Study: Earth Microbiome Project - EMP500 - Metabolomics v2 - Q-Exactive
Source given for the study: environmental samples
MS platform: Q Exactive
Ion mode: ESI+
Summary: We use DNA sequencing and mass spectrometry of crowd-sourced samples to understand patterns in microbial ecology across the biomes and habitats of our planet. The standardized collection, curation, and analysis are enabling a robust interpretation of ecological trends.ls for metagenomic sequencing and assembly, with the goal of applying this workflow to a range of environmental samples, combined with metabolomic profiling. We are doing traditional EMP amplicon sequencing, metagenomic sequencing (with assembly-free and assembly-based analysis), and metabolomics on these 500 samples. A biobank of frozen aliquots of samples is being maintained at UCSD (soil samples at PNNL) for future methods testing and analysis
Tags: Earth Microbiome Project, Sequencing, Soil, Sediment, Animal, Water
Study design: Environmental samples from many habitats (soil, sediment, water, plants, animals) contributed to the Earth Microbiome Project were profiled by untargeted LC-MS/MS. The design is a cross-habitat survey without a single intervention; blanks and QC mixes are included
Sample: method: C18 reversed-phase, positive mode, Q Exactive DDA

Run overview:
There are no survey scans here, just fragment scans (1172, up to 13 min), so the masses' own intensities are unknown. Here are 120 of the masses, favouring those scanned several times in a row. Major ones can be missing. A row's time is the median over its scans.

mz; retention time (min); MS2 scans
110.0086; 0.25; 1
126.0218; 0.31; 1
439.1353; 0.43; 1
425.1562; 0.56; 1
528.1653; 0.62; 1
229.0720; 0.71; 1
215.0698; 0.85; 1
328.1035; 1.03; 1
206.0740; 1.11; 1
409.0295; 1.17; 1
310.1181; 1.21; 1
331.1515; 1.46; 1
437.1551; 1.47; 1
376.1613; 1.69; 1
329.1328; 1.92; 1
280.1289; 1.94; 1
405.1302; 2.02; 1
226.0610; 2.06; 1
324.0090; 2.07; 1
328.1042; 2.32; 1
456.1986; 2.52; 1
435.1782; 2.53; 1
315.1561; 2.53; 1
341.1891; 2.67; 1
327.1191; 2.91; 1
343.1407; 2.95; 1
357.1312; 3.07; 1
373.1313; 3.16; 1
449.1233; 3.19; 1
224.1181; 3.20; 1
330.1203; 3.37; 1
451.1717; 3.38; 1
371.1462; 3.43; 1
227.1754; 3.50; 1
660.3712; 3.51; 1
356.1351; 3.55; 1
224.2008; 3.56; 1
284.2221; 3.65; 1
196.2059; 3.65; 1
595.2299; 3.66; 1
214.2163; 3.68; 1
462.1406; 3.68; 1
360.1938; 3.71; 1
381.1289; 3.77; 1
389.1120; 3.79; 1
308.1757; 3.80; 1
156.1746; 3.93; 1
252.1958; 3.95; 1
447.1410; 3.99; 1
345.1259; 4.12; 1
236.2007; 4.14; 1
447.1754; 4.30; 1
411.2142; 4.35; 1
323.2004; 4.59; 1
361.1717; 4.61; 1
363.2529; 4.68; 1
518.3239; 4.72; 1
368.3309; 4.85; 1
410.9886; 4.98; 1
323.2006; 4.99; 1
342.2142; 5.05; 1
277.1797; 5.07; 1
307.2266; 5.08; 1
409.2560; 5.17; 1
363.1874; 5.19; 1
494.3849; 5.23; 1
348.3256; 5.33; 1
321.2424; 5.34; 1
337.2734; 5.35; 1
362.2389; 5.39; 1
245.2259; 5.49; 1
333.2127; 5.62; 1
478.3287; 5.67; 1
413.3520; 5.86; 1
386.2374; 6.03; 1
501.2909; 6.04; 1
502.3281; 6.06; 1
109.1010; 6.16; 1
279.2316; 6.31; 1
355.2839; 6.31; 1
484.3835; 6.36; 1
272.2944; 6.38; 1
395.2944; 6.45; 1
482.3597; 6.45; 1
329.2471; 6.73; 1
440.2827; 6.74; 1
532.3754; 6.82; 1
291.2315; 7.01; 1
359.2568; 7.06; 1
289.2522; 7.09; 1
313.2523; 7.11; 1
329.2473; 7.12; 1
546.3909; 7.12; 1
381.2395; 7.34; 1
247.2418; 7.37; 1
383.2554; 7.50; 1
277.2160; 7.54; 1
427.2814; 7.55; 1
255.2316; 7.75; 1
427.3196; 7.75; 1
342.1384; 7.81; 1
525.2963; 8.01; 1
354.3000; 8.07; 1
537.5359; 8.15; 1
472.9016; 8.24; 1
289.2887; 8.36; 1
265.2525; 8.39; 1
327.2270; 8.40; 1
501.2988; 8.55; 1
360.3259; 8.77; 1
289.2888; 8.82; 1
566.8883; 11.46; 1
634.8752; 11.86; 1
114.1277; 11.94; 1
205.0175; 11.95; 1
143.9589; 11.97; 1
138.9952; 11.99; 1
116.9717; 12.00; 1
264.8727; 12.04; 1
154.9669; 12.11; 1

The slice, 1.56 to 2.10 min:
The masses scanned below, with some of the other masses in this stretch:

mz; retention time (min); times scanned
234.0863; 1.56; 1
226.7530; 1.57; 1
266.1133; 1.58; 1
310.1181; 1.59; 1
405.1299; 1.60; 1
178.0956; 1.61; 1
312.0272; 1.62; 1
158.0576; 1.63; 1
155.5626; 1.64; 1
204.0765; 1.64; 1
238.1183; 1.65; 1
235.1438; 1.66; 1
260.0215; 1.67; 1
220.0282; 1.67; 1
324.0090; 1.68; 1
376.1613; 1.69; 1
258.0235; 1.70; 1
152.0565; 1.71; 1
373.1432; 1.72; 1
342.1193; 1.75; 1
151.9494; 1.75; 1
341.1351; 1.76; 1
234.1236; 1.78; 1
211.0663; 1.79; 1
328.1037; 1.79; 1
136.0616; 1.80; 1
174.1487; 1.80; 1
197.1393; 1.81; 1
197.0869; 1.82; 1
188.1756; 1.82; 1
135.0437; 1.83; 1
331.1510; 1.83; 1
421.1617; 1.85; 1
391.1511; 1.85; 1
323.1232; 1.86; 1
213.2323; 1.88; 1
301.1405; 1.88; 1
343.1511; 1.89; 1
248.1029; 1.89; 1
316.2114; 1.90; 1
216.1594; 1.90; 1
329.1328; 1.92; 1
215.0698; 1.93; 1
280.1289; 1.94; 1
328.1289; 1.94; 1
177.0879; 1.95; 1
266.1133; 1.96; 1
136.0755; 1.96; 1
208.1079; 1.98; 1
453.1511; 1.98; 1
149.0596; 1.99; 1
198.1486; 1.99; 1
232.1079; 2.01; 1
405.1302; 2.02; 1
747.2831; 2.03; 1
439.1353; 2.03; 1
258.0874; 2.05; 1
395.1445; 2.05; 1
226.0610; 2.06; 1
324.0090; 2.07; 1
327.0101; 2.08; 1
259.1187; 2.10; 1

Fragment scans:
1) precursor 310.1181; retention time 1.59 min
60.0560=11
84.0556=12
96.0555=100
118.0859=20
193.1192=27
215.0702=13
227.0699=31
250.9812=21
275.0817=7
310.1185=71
Ion formula probably C17H16N3O3+. This ion alone may not settle the call. (p = 0.77).
Annotated peaks:
  m/z 84.0556 C3H6N3+
  m/z 96.0555 C4H6N3+
  m/z 215.0702 C13H11O3+ (C4H5N3 lost)
  m/z 227.0699 C14H11O3+ (C3H5N3 lost)
  m/z 275.0817 C17H11N2O2+ (H2O + NH3 lost)
  m/z 310.1185 C17H16N3O3+ precursor

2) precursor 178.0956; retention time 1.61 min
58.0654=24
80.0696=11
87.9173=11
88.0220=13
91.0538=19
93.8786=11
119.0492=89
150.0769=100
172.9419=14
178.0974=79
Small ions: 150.0769 C6H8N5+, 91.0538 C7H7+, 58.0654 C3H8N+. Possible markers: 91.0538 (benzyl or tropylium).

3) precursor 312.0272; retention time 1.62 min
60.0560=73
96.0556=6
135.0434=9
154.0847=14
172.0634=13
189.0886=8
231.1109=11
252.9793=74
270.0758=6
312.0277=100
Small ions: 96.0556 C4H6N3+.

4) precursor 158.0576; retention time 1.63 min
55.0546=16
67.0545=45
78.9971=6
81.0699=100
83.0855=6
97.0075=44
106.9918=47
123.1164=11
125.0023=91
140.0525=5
Composition C8H9NNaO+; not identified further. This ion alone may not settle the call.

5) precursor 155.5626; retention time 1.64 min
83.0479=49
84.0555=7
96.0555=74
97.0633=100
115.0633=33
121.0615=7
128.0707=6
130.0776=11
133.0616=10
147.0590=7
No confident match or formula.

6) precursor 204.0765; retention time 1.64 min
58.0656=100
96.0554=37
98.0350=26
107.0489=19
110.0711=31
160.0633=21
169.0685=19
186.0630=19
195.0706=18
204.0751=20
Ion formula probably C10H10N3O2+. This ion alone may not settle the call.

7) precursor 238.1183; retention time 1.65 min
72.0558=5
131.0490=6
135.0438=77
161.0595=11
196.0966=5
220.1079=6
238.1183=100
Likely formula C11H15N3O3 ([M+H]+, ion C11H16N3O3+). (p = 0.99). Class: Benzodioxoles.
Possible structures for C11H15N3O3 [M+H]+ (probability):
  NC(N)=NCC(O)Cc1ccc2c(c1)OCO2 (in silico) 0.13
  other 0.87
Annotated peaks:
  m/z 131.0490 C9H7O+
  m/z 135.0438 C8H7O2+
  m/z 161.0595 C10H9O2+ (CH7N3O lost)
  m/z 196.0966 C10H14NO3+ (CH2N2 lost)
  m/z 220.1079 C11H14N3O2+ (H2O lost)
  m/z 238.1183 C11H16N3O3+ precursor

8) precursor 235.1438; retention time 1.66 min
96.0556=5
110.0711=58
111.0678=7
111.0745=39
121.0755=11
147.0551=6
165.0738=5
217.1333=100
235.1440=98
[M+H]+ of C13H18N2O2, probably Coumaroyl putrescin, NCCCCNC(=O)C=Cc1ccc(O)cc1. This scan alone may not settle the call. (p = 0.75).
Possible structures for C13H18N2O2 [M+H]+ (probability):
  Coumaroyl putrescin, NCCCCNC(=O)C=Cc1ccc(O)cc1 0.75
  other 0.25
Annotated peaks:
  m/z 121.0755 C7H9N2+
  m/z 147.0551 C8H7N2O+ (C5H12O lost)
  m/z 217.1333 C13H17N2O+ (H2O lost)
  m/z 235.1440 C13H19N2O2+ precursor

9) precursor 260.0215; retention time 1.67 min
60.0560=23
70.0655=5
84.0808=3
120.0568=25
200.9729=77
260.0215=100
Small ions: 70.0655 C4H8N+. Tentative formulas, best first: C9H10NO6S+, score 0.49.

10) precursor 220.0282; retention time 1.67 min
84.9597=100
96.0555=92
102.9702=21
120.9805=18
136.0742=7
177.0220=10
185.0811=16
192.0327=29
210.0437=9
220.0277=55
Probably not a sample metabolite as such: calcium adduct ion, CaC9H10NO3+. (p = 0.86)

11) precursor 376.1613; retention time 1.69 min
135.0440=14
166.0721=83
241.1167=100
Tentative formulas, best first: C17H22N5O5+, score 0.73. Top candidate: [M+H]+ of C17H21N5O5. Assuming C17H22N5O5+: assigned product ions: 166.0721 C6H8N5O+, 135.0440 C8H7O2+.

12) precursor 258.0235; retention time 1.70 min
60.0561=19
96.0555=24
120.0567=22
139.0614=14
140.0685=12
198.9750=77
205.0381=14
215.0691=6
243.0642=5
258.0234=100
Tentative formulas, best first: C9H13BrN3O+, score 0.31.

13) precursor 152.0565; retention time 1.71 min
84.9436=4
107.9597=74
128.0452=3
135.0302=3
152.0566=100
Composition C5H6N5O+; not identified further.

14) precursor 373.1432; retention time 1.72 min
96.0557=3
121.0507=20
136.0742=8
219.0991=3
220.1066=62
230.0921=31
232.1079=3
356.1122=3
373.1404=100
Small ions: 121.0507 C5H5N4+, 96.0557 C4H6N3+.

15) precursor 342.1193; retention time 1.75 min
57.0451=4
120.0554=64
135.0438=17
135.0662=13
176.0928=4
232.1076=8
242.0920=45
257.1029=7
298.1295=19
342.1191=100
[M+H]+ of C16H15N5O4; best candidate, uncertain: CNC1=NC(=Nc2nc(Cc3ccc4c(c3)OCO4)cn2C)C(=O)O1. (p = 0.54). Class: Carboxylic acids and derivatives.
Possible structures for C16H15N5O4 [M+H]+ (probability):
  CNC1=NC(=Nc2nc(Cc3ccc4c(c3)OCO4)cn2C)C(=O)O1 0.54
  clathridine A, CN1C(=O)N=C(Nc2nc(Cc3ccc4c(c3)OCO4)cn2C)C1=O 0.11
  other 0.35
Annotated peaks:
  m/z 57.0451 C2H5N2+
  m/z 120.0554 C6H6N3+
  m/z 135.0438 C8H7O2+
  m/z 135.0662 C6H7N4+
  m/z 176.0928 C8H10N5+
  m/z 232.1076 C12H14N3O2+
  m/z 242.0920 C13H12N3O2+
  m/z 257.1029 C13H13N4O2+ (C3H3NO2 lost)
  m/z 298.1295 C15H16N5O2+ (CO2 lost)
  m/z 342.1191 C16H16N5O4+ precursor

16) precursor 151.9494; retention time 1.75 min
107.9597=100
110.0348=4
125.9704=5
Likely inorganic or metal-containing ion. (p = 0.80)

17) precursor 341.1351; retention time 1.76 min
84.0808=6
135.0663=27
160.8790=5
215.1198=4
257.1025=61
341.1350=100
Ion formula probably C16H17N6O3+. This scan alone may not settle the call. (p = 0.70).
Possible structures for C16H16N6O3 [M+H]+ (probability):
  clathridimine, CN1C(=N)NC(=Nc2nc(Cc3ccc4c(c3)OCO4)cn2C)C1=O 0.16
  Cc1noc(CNc2ncc(Cc3ccc4c(c3)OCO4)c(N)n2)n1 (in silico) 0.03
  other 0.81
Annotated peaks:
  m/z 84.0808 C5H10N+
  m/z 135.0663 C6H7N4+
  m/z 257.1025 C13H13N4O2+ (C3H4N2O lost)
  m/z 341.1350 C16H17N6O3+ precursor

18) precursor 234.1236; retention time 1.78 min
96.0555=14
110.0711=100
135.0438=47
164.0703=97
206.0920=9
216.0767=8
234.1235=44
Composition C12H16N3O2+; not identified further. (p = 0.91).
Possible structures for C12H15N3O2 [M+H]+ (probability):
  4-[(2-amino-1-methylimidazol-4-yl)methyl]-2-methoxyphenol, COc1cc(Cc2cn(C)c(N)n2)ccc1O 0.18
  other 0.82
Annotated peaks:
  m/z 96.0555 C4H6N3+
  m/z 110.0711 C5H8N3+
  m/z 135.0438 C8H7O2+ (C4H9N3 lost)
  m/z 164.0703 C9H10NO2+ (C3H6N2 lost)
  m/z 206.0920 C10H12N3O2+ (C2H4 lost)
  m/z 234.1235 C12H16N3O2+ precursor

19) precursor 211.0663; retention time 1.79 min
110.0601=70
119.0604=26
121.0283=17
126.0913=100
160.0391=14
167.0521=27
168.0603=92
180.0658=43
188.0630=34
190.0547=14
Neutral losses: HNCO to 168.0603. Small ions: 119.0604 C7H7N2+, 110.0601 C6H8NO+.

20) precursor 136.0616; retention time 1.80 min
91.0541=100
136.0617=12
Ion formula probably C5H6N5+. Much of the strong signal is not assigned to this ion.

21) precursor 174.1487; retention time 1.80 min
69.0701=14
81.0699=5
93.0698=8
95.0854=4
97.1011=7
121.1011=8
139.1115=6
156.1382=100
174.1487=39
[M+H]+ of C9H19NO2; best candidate, uncertain: 9-aminononanoic acid, NCCCCCCCCC(=O)O. (p = 0.68).
Possible structures for C9H19NO2 [M+H]+ (probability):
  9-aminononanoic acid, NCCCCCCCCC(=O)O 0.68
  other 0.32
Annotated peaks:
  m/z 69.0701 C5H9+
  m/z 81.0699 C6H9+
  m/z 93.0698 C7H9+
  m/z 95.0854 C7H11+
  m/z 97.1011 C7H13+ (C2H7NO2 lost)
  m/z 121.1011 C9H13+ (2 H2O + NH3 lost)
  m/z 139.1115 C9H15O+ (H2O + NH3 lost)
  m/z 156.1382 C9H18NO+ (H2O lost)
  m/z 174.1487 C9H20NO2+ precursor

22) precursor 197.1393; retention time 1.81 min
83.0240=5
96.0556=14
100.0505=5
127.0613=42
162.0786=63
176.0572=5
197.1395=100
Small ions: 100.0505 C3H6N3O+, 96.0556 C4H6N3+, 83.0240 C3H3N2O+. Tentative formulas, best first: C9H17N4O+, score 0.12.

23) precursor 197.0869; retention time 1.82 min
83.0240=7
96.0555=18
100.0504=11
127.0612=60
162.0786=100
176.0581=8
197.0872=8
Small ions: 96.0555 C4H6N3+.

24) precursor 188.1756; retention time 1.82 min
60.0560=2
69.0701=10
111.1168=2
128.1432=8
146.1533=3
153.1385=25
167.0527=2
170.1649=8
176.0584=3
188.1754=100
Likely formula C9H21N3O ([M+H]+, ion C9H22N3O+). (p = 0.98).
Annotated peaks:
  m/z 69.0701 C5H9+
  m/z 111.1168 C8H15+ (CH7N3O lost)
  m/z 128.1432 C8H18N+ (CH4N2O lost)
  m/z 146.1533 C8H20NO+ (CH2N2 lost)
  m/z 153.1385 C9H17N2+ (H2O + NH3 lost)
  m/z 170.1649 C9H20N3+ (H2O lost)
  m/z 188.1754 C9H22N3O+ precursor

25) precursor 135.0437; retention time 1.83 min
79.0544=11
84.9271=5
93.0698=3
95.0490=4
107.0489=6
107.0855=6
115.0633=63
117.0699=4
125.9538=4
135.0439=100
Ion formula probably C8H7O2+. This scan alone may not settle the call.

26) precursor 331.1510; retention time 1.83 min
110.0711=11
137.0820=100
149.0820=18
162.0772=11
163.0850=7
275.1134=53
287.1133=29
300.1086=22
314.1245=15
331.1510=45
Ion formula probably C15H19N6O3+. (p = 0.76).
Annotated peaks:
  m/z 110.0711 C5H8N3+
  m/z 137.0820 C6H9N4+
  m/z 149.0820 C7H9N4+
  m/z 162.0772 C7H8N5+
  m/z 275.1134 C13H15N4O3+ (C2H4N2 lost)
  m/z 287.1133 C14H15N4O3+ (CH4N2 lost)
  m/z 300.1086 C14H14N5O3+ (CH5N lost)
  m/z 314.1245 C15H16N5O3+ (NH3 lost)
  m/z 331.1510 C15H19N6O3+ precursor

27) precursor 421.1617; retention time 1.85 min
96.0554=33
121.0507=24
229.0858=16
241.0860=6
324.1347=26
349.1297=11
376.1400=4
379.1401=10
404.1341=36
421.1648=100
Neutral losses: NH3 to 404.1341, CH3NO to 376.1400. Tentative formulas, best first: C21H21N6O4+, score 0.61. Top candidate: [M+H]+ of C21H20N6O4. Assuming C21H21N6O4+: fragments: 404.1341 C21H18N5O4+, 379.1401 C20H19N4O4+, 376.1400 C20H18N5O3+, 349.1297 C19H17N4O3+, 324.1347 C18H18N3O3+, 241.0860 C15H13O3+, 229.0858 C14H13O3+, 121.0507 C5H5N4+, 96.0554 C4H6N3+.

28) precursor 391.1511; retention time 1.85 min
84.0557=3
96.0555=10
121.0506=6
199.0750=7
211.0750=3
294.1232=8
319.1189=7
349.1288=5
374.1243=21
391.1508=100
Likely formula C20H18N6O3 ([M+H]+, ion C20H19N6O3+). (p = 0.93).
Annotated peaks:
  m/z 84.0557 C3H6N3+
  m/z 96.0555 C4H6N3+
  m/z 121.0506 C5H5N4+
  m/z 199.0750 C13H11O2+
  m/z 211.0750 C14H11O2+
  m/z 294.1232 C17H16N3O2+ (C3H3N3O lost)
  m/z 319.1189 C18H15N4O2+ (C2H4N2O lost)
  m/z 349.1288 C19H17N4O3+ (CH2N2 lost)
  m/z 374.1243 C20H16N5O3+ (NH3 lost)
  m/z 391.1508 C20H19N6O3+ precursor

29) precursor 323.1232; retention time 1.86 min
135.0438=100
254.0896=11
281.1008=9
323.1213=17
Ion formula probably C15H19N2O6+. (p = 0.74).
Annotated peaks:
  m/z 135.0438 C8H7O2+
  m/z 254.0896 C11H14N2O5+•
  m/z 281.1008 C14H17O6+ (CH2N2 lost)
  m/z 323.1213 C15H19N2O6+ precursor

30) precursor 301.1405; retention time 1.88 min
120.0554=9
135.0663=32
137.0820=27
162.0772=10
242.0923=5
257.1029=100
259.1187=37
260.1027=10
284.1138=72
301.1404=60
Ion formula probably C14H17N6O2+. (p = 0.66).
Annotated peaks:
  m/z 120.0554 C6H6N3+
  m/z 135.0663 C6H7N4+
  m/z 137.0820 C6H9N4+
  m/z 162.0772 C7H8N5+
  m/z 242.0923 C13H12N3O2+ (CH5N3 lost)
  m/z 257.1029 C13H13N4O2+ (CH4N2 lost)
  m/z 259.1187 C13H15N4O2+ (CH2N2 lost)
  m/z 284.1138 C14H14N5O2+ (NH3 lost)
  m/z 301.1404 C14H17N6O2+ precursor

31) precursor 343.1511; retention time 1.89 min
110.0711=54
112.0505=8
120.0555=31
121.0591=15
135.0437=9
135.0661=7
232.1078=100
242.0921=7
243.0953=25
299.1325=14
Small ions: 135.0661 C6H7N4+, 120.0555 C6H6N3+, 112.0505 C4H6N3O+, 110.0711 C5H8N3+. Possible markers: 110.0711 (histidine immonium). Tentative formulas, best first: C16H19N6O3+, score 0.11.

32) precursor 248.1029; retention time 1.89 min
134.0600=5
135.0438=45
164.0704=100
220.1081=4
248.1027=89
Ion formula probably C12H14N3O3+. (p = 0.90).
Annotated peaks:
  m/z 134.0600 C8H8NO+
  m/z 135.0438 C8H7O2+
  m/z 164.0704 C9H10NO2+ (C3H4N2O lost)
  m/z 220.1081 C11H14N3O2+ (CO lost)
  m/z 248.1027 C12H14N3O3+ precursor

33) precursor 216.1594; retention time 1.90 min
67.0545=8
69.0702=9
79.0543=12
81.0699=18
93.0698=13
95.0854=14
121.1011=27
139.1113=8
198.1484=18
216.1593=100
Likely formula C11H21NO3 ([M+H]+, ion C11H22NO3+). (p = 0.89).
Annotated peaks:
  m/z 67.0545 C5H7+
  m/z 69.0702 C5H9+
  m/z 79.0543 C6H7+
  m/z 81.0699 C6H9+
  m/z 93.0698 C7H9+
  m/z 95.0854 C7H11+
  m/z 121.1011 C9H13+
  m/z 139.1113 C9H15O+ (C2H7NO2 lost)
  m/z 198.1484 C11H20NO2+ (H2O lost)
  m/z 216.1593 C11H22NO3+ precursor

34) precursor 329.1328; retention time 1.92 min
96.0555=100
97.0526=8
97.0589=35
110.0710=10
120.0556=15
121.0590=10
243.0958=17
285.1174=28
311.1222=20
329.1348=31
Neutral losses: H2O to 311.1222. Small ions: 120.0556 C6H6N3+, 110.0710 C5H8N3+, 96.0555 C4H6N3+.

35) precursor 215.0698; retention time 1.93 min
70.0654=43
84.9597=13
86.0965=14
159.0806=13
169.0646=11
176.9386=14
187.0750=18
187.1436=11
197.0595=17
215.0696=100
Neutral losses: H2O to 197.0595, CO to 187.0750, CH2O2 to 169.0646. Small ions: 86.0965 C5H12N+, 70.0654 C4H8N+. Possible markers: 86.0965 (leucine or isoleucine immonium), 70.0654 (proline immonium).

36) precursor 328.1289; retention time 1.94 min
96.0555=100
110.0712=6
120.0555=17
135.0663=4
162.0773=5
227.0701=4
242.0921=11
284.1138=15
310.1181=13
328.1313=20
Ion formula probably C17H18N3O4+. (p = 0.53).
Annotated peaks:
  m/z 96.0555 C4H6N3+
  m/z 110.0712 C5H8N3+
  m/z 120.0555 C6H6N3+
  m/z 227.0701 C14H11O3+
  m/z 242.0921 C13H12N3O2+ (C4H6O2 lost)
  m/z 310.1181 C17H16N3O3+ (H2O lost)
  m/z 328.1313 C17H18N3O4+ precursor

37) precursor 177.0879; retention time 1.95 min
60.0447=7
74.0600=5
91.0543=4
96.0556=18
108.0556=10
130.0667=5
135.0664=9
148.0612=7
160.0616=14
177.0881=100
Ion formula probably C7H9N6+. (p = 0.55).
Possible structures for C7H8N6 [M+H]+ (probability):
  6-methylpteridine-2,4-diamine, Cc1cnc2nc(N)nc(N)c2n1 0.29
  other 0.71
Annotated peaks:
  m/z 96.0556 C4H6N3+ (C3H3N3 lost)
  m/z 108.0556 C5H6N3+ (C2H3N3 lost)
  m/z 135.0664 C6H7N4+ (CH2N2 lost)
  m/z 148.0612 C6H6N5+ (CH3N lost)
  m/z 160.0616 C7H6N5+ (NH3 lost)
  m/z 177.0881 C7H9N6+ precursor

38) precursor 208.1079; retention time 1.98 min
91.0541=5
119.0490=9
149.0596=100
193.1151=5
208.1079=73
Likely formula C10H13N3O2 ([M+H]+, ion C10H14N3O2+). (p = 0.99).
Possible structures for C10H13N3O2 [M+H]+ (probability):
  Guabenxan, N=C(N)NCc1ccc2c(c1)OCCO2 0.49
  2-[2-(1,3-benzodioxol-5-yl)ethyl]guanidine, N=C(N)NCCc1ccc2c(c1)OCO2 0.11
  other 0.40
Annotated peaks:
  m/z 91.0541 C7H7+
  m/z 119.0490 C8H7O+ (C2H7N3O lost)
  m/z 149.0596 C9H9O2+ (CH5N3 lost)
  m/z 208.1079 C10H14N3O2+ precursor

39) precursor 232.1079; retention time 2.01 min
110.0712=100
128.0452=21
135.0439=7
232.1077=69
Likely formula C12H13N3O2 ([M+H]+, ion C12H14N3O2+). (p = 0.97). Class: Benzodioxoles.
Possible structures for C12H13N3O2 [M+H]+ (probability):
  Preclathridine A, Cn1cc(Cc2ccc3c(c2)OCO3)nc1N 0.26
  4-(1,3-benzodioxol-5-ylmethyl)-5-methyl-1H-imidazol-2-amine, Cc1[nH]c(N)nc1Cc1ccc2c(c1)OCO2 0.24
  other 0.50
Annotated peaks:
  m/z 110.0712 C5H8N3+
  m/z 128.0452 C4H6N3O2+
  m/z 135.0439 C8H7O2+ (C4H7N3 lost)
  m/z 232.1077 C12H14N3O2+ precursor

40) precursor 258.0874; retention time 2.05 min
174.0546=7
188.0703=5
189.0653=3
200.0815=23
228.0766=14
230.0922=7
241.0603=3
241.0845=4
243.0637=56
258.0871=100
Likely formula C13H11N3O3 ([M+H]+, ion C13H12N3O3+). (p = 0.87).
Annotated peaks:
  m/z 174.0546 C10H8NO2+ (C3H4N2O lost)
  m/z 188.0703 C11H10NO2+ (C2H2N2O lost)
  m/z 189.0653 C10H9N2O2+ (C3H3NO lost)
  m/z 200.0815 C11H10N3O+ (C2H2O2 lost)
  m/z 228.0766 C12H10N3O2+ (CH2O lost)
  m/z 230.0922 C12H12N3O2+ (CO lost)
  m/z 241.0603 C13H9N2O3+ (NH3 lost)
  m/z 243.0637 C12H9N3O3+•
  m/z 258.0871 C13H12N3O3+ precursor

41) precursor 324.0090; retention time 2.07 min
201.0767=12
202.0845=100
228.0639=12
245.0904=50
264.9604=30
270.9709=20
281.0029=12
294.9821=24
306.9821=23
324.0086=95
Likely formula C11H10BrN5O2 ([M+H]+, ion C11H11BrN5O2+). (p = 0.99). Class: Pyrroloazepines.
Annotated peaks:
  m/z 201.0767 C10H9N4O+
  m/z 202.0845 C10H10N4O+•
  m/z 228.0639 C11H8N4O2+•
  m/z 245.0904 C11H11N5O2+•
  m/z 264.9604 C10H6BrN2O2+ (CH5N3 lost)
  m/z 281.0029 C10H10BrN4O+ (HNCO lost)
  m/z 294.9821 C10H8BrN4O2+ (CH3N lost)
  m/z 306.9821 C11H8BrN4O2+ (NH3 lost)
  m/z 324.0086 C11H11BrN5O2+ precursor

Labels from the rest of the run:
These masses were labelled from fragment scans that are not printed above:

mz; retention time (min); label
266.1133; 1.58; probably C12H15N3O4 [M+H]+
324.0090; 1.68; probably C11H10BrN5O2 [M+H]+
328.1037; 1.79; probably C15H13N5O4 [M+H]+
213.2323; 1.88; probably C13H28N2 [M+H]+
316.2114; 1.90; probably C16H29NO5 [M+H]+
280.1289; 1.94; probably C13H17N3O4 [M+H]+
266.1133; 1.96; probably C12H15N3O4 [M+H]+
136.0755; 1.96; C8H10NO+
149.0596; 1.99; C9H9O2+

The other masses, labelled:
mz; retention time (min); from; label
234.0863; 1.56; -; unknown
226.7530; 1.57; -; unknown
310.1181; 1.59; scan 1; tentatively C17H16N3O3+
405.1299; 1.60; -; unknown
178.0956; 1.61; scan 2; unknown
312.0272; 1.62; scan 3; unknown
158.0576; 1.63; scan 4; probably C8H9NNaO+
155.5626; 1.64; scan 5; unknown
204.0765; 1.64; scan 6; tentatively C10H10N3O2+
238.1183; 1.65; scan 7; probably C11H15N3O3 [M+H]+
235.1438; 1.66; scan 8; likely Coumaroyl putrescin, C13H18N2O2 [M+H]+
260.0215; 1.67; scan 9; unknown
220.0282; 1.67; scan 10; probably a calcium adduct ion
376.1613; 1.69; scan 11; unknown
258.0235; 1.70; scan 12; unknown
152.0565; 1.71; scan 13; probably C5H6N5O+
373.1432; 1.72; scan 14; unknown
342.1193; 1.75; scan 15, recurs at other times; tentatively CNC1=NC(=Nc2nc(Cc3ccc4c(c3)OCO4)cn2C)C(=O)O1, C16H15N5O4 [M+H]+ (perhaps background, or a peak's tail)
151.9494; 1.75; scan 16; probably an inorganic or metal-containing ion
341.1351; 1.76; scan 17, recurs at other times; tentatively C16H17N6O3+ (perhaps background, or a peak's tail)
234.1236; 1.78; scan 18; C12H16N3O2+
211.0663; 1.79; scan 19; unknown
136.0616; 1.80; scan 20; tentatively C5H6N5+ (the spectrum may be mixed)
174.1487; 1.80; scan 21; tentatively 9-aminononanoic acid, C9H19NO2 [M+H]+
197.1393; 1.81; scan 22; unknown
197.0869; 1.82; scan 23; unknown
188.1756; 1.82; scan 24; probably C9H21N3O [M+H]+
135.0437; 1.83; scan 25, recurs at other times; tentatively C8H7O2+ (perhaps background, or a peak's tail)
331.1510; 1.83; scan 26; tentatively C15H19N6O3+
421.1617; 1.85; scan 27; unknown
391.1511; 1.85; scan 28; probably C20H18N6O3 [M+H]+
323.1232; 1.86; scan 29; tentatively C15H19N2O6+
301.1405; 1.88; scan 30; tentatively C14H17N6O2+
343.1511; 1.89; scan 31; unknown
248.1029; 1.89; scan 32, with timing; probably [M+H-H2O]+ of the molecule that gives 266.1133 (C12H15N3O4)
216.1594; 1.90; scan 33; probably C11H21NO3 [M+H]+
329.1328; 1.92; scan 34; unknown
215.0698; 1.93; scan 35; unknown
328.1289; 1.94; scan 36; tentatively C17H18N3O4+
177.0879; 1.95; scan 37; tentatively C7H9N6+
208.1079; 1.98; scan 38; probably C10H13N3O2 [M+H]+
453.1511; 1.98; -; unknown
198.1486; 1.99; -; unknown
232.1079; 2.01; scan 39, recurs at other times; probably C12H13N3O2 [M+H]+ (perhaps background, or a peak's tail)
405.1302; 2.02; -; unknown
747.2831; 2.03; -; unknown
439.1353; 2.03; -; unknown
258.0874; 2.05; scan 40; probably C13H11N3O3 [M+H]+
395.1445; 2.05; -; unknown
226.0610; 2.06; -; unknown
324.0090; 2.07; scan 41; probably C11H10BrN5O2 [M+H]+
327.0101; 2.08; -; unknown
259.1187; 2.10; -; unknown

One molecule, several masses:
- At 1.96 min, 2 masses probably come from one molecule, C12H15N3O4: 266.1133 [M+H]+ and 248.1029 [M+H-H2O]+.